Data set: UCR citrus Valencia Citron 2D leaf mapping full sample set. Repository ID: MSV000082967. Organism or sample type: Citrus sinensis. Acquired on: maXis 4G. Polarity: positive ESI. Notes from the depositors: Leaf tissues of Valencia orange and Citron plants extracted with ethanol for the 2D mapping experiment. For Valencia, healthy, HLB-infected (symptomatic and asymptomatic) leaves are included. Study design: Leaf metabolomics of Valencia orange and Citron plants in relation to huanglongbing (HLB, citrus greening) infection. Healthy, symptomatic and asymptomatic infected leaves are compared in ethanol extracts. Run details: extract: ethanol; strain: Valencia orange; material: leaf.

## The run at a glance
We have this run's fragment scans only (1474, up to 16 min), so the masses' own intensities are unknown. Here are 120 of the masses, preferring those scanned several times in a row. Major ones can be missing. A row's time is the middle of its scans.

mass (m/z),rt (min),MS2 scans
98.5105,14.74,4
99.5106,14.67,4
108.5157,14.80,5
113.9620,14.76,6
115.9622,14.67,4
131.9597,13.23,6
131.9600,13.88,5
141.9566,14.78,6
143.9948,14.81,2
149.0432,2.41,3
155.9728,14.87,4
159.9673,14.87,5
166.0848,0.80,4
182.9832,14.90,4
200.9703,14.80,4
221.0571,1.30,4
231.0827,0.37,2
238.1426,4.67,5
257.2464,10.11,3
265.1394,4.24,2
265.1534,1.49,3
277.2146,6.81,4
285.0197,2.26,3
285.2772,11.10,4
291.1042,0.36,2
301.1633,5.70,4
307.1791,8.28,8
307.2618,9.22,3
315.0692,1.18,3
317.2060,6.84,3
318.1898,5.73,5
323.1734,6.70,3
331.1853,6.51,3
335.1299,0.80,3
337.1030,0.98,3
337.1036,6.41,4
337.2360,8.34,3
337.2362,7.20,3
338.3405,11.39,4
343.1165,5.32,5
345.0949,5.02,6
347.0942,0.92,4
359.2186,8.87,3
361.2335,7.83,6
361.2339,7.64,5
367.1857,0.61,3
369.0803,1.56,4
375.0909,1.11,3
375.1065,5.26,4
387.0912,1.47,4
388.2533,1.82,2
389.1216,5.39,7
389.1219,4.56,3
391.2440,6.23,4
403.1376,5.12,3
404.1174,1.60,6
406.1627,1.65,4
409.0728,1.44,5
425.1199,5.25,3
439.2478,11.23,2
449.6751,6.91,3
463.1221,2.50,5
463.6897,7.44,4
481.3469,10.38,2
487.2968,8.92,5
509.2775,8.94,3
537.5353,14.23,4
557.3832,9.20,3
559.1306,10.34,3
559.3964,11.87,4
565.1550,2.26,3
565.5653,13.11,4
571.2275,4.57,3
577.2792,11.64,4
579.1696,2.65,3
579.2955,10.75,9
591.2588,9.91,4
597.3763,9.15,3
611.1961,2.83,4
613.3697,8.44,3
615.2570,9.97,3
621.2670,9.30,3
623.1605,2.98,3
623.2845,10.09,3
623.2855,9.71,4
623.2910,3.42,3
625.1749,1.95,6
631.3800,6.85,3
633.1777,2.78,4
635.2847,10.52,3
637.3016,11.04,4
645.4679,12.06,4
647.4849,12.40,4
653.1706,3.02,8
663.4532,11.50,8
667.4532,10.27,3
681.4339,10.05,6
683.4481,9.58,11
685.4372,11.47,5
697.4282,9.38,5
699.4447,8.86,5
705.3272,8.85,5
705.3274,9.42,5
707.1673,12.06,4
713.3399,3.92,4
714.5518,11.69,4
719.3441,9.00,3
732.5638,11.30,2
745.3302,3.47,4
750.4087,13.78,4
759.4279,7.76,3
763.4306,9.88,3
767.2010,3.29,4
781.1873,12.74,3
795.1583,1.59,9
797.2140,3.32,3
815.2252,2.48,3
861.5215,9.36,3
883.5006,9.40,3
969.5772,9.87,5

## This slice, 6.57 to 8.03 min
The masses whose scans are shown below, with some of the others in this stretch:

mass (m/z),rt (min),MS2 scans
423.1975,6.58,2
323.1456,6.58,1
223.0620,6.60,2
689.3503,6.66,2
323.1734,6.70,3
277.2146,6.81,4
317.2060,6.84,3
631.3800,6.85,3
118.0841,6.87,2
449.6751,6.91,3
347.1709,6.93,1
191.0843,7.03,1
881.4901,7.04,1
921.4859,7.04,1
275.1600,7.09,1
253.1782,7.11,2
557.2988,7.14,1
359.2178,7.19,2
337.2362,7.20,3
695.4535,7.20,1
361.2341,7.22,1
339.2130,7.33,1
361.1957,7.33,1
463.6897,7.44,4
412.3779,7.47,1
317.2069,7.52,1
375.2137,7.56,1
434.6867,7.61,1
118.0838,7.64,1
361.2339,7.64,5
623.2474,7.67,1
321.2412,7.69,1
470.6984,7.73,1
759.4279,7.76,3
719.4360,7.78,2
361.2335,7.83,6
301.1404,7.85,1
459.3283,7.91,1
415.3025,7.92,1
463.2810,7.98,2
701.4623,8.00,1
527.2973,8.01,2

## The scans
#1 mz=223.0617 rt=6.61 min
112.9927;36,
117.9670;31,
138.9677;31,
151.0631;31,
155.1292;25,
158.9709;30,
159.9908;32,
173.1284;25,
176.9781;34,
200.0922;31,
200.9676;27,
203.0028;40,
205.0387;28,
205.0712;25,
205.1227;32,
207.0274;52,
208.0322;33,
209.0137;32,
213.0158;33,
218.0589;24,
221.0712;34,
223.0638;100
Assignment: Likely siloxane background ion. A better scan would help confirm this. Confidence 0.92.

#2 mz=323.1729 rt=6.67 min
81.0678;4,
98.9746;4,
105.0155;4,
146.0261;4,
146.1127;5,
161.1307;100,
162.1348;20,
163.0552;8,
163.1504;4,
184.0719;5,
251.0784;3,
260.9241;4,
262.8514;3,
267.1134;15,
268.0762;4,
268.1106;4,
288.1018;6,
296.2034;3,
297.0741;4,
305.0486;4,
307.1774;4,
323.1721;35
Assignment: C20H23N2O2+; most likely C20H22N2O2 as [M+H]+. No structure assigned. A better scan would help confirm this. Confidence 0.75.
Possible structures for C20H22N2O2 [M+H]+ (probability): 4-[2-(4-tert-butylphenyl)ethoxy]-1H-quinazolin-2-one, CC(C)(C)c1ccc(CCOc2nc(=O)[nH]c3ccccc23)cc1 (16%); N-[2-(4-tert-butylphenyl)ethyl]-2-cyano-4-hydroxybenzamide, CC(C)(C)c1ccc(CCNC(=O)c2ccc(O)cc2C#N)cc1 (4%); something else (80%)
Peaks: 161.1307 = C12H17+; 267.1134 = C16H15N2O2+ loss of C4H8; 323.1721 = C20H23N2O2+ precursor

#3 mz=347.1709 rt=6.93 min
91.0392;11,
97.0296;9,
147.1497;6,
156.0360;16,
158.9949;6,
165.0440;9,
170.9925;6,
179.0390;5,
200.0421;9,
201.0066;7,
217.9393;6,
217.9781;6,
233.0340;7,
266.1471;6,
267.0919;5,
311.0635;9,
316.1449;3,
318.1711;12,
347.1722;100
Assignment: Not annotated.

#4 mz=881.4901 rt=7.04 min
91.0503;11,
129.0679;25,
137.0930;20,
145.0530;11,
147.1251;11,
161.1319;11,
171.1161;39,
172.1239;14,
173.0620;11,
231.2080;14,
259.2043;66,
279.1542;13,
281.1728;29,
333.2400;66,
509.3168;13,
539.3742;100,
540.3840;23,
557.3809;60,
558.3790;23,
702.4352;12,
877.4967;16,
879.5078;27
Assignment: Mass differences fit C12H20O10 to 557.3809.

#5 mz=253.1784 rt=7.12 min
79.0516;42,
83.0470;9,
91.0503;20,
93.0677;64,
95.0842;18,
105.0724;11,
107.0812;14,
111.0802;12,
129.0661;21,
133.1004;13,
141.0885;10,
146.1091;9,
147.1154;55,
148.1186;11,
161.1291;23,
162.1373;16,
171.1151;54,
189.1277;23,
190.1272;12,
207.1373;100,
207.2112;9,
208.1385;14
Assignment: C15H25O3+; most likely C15H24O3 as [M+H]+. No structure assigned. A better scan would help confirm this. Confidence 0.71.
Peaks: 95.0842 = C7H11+; 111.0802 = C7H11O+; 133.1004 = C10H13+; 147.1154 = C11H15+; 171.1151 = C13H15+; 189.1277 = C13H17O+; 207.1373 = C13H19O2+ loss of C2H6O

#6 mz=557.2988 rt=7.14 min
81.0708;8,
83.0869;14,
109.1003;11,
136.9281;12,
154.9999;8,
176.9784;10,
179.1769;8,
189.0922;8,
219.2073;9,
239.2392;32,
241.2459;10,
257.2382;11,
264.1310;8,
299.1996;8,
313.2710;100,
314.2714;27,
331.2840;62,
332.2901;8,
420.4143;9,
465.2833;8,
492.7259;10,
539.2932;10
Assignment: A weak lead: SQMG 16:0, C25H48O11S, [M+H]+. Confidence 0.58.
Peaks: 81.0708 = C6H9+; 109.1003 = C8H13+; 154.9999 = C3H7O5S+; 189.0922 = C9H17O2S+; 299.1996 = C20H27O2+; 313.2710 = C19H37O3+; 331.2840 = C19H39O4+; 465.2833 = C23H45O7S+ loss of C2H4O4

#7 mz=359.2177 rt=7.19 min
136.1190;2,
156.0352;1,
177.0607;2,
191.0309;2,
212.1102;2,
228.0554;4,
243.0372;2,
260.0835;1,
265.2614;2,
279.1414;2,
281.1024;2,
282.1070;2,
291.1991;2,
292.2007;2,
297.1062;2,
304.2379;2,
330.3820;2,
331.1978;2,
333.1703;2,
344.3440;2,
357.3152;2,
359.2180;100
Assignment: Tentative composition C20H32NaO4+. A better scan would help confirm this.

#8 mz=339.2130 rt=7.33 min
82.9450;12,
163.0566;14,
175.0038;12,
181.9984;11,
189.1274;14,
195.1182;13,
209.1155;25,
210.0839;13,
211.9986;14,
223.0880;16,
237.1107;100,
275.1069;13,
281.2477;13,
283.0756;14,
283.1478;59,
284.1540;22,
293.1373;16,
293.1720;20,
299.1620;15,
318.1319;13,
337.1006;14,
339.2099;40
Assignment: Mass differences fit C2H6O to 293.1720, C4H8 to 283.1478.

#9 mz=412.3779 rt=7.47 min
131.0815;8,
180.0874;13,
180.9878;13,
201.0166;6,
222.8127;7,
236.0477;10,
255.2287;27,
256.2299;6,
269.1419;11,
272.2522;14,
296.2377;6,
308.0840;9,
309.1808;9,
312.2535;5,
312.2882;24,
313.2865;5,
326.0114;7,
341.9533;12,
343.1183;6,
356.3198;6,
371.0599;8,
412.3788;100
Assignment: Tentative composition C25H50NO3+.

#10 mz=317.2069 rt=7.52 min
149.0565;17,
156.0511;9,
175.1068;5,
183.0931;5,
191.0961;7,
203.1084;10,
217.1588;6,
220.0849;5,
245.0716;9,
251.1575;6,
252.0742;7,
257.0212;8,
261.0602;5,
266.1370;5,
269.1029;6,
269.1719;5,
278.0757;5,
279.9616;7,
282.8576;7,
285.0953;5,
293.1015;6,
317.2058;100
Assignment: Ion formula C18H30NaO3+; adduct and structure open. This ion alone may not settle the call.

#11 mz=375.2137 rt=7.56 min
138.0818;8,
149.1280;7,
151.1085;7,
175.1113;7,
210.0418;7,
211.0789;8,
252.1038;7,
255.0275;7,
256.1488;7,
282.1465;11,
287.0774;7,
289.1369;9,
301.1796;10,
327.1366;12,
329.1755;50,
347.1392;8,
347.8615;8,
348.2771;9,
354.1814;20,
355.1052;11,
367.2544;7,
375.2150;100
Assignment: Unassigned.

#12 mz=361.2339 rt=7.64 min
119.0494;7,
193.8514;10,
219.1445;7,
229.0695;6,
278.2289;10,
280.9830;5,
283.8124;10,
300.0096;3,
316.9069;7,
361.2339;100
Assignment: Tentative composition C20H34NaO4+. A better scan would help confirm this.

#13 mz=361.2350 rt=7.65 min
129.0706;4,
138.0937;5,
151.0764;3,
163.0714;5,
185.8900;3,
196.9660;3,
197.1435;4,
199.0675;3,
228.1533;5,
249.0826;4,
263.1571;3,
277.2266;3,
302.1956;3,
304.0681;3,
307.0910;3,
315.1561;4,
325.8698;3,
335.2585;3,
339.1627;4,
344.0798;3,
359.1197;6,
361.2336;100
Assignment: Tentative composition C20H34NaO4+. A better scan would help confirm this.

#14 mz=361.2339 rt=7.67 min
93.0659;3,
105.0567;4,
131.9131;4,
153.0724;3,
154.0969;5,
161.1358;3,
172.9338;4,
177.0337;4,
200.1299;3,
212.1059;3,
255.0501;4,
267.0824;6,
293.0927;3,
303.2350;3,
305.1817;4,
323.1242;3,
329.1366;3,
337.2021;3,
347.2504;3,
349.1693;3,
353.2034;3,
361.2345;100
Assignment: Tentative composition C20H34NaO4+. A better scan would help confirm this.

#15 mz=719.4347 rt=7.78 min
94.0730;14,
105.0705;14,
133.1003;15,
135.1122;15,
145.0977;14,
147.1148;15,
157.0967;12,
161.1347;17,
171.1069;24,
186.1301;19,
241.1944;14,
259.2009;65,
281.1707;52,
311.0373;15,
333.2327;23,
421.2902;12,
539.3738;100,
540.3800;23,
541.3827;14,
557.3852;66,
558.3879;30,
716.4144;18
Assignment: Mass differences fit C6H12O6 to 539.3738.

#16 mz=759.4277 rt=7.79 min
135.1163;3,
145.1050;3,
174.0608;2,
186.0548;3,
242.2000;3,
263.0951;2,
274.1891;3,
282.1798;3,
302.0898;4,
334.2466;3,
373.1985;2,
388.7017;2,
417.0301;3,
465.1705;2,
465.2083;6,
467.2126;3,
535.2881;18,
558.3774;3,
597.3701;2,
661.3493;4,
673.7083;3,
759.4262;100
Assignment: Tentative composition C40H64NaO12+. Confidence 0.56.
Peaks: 135.1163 = C10H15+; 597.3701 = C34H54NaO7+; 661.3493 = C34H54NaO11+ loss of C6H10O; 759.4262 = C40H64NaO12+ precursor

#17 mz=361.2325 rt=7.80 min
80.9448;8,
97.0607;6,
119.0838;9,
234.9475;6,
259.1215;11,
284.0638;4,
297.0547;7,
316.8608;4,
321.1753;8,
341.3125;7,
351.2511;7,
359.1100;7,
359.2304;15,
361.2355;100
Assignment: Tentative composition C20H34NaO4+. A better scan would help confirm this.

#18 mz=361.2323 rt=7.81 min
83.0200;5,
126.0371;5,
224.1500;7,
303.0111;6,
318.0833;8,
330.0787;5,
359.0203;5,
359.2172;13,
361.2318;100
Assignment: Tentative composition C20H34NaO4+. A better scan would help confirm this.

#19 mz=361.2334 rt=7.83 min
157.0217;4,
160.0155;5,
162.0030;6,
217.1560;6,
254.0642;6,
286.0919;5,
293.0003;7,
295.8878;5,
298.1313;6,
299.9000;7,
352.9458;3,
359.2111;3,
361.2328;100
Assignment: Tentative composition C20H34NaO4+. A better scan would help confirm this.

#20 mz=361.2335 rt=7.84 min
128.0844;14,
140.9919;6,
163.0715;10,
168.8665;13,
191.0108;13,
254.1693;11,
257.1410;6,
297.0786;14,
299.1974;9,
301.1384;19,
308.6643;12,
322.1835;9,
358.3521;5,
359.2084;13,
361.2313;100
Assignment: Tentative composition C20H34NaO4+. A better scan would help confirm this.

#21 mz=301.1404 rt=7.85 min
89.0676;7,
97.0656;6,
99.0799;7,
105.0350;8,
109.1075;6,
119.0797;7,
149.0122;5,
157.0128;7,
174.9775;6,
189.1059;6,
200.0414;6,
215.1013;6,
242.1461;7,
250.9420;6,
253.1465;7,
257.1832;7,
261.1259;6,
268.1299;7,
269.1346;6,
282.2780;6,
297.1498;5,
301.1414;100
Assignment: Tentative composition C16H22NaO4+. A better scan would help confirm this.

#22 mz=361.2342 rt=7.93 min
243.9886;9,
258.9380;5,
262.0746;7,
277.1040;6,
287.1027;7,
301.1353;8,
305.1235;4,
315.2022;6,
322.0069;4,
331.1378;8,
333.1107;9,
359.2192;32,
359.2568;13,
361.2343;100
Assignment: Tentative composition C20H34NaO4+. A better scan would help confirm this.

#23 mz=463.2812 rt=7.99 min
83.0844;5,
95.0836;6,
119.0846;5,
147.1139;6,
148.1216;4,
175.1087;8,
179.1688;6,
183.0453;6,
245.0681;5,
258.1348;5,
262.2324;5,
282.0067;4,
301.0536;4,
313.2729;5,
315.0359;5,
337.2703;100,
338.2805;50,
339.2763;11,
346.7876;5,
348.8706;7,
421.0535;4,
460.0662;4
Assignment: Tentatively CCCCCC=CCC=CCCCCCCCC(=O)OCC(O)COP(=O)(O)OCC or a related isomer (C23H43O7P, [M+H]+). A better scan would help confirm this. Confidence 0.62.
Peaks: 83.0844 = C6H11+; 119.0846 = C9H11+; 313.2729 = C19H37O3+; 337.2703 = C21H37O3+

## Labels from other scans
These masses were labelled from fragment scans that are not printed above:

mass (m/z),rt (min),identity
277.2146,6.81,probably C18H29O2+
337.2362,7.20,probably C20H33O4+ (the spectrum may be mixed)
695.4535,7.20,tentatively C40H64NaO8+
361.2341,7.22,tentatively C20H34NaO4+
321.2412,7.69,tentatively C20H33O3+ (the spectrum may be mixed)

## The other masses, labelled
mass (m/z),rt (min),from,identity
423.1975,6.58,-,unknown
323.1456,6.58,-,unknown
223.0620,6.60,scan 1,probably a siloxane background ion
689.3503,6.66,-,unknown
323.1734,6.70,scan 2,probably C20H22N2O2 [M+H]+
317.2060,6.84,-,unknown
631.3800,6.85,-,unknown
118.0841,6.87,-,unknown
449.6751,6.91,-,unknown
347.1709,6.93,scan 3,unknown
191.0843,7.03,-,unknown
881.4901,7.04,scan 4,unknown
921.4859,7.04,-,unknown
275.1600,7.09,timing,probably [M+Na]+ of the molecule that gives 253.1782 (C15H24O3)
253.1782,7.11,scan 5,probably C15H24O3 [M+H]+
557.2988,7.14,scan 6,"tentatively SQMG 16:0, C25H48O11S [M+H]+"
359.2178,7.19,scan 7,tentatively C20H32NaO4+
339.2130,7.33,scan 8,unknown
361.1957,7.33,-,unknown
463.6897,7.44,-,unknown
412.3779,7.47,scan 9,tentatively C25H50NO3+
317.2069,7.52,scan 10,probably C18H30NaO3+
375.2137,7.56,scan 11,unknown
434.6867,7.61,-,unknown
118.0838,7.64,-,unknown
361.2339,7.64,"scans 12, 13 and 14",tentatively C20H34NaO4+
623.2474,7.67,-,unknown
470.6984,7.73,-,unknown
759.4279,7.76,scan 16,tentatively C40H64NaO12+
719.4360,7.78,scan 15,unknown
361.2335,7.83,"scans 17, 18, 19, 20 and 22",tentatively C20H34NaO4+
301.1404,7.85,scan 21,tentatively C16H22NaO4+
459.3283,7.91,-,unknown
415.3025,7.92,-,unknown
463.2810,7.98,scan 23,"tentatively CCCCCC=CCC=CCCCCCCCC(=O)OCC(O)COP(=O)(O)OCC or an isomer, C23H43O7P [M+H]+"
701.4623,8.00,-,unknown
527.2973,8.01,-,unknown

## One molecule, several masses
- At 7.11 min, 2 masses probably come from one molecule, C15H24O3: 253.1782 [M+H]+ and 275.1600 [M+Na]+.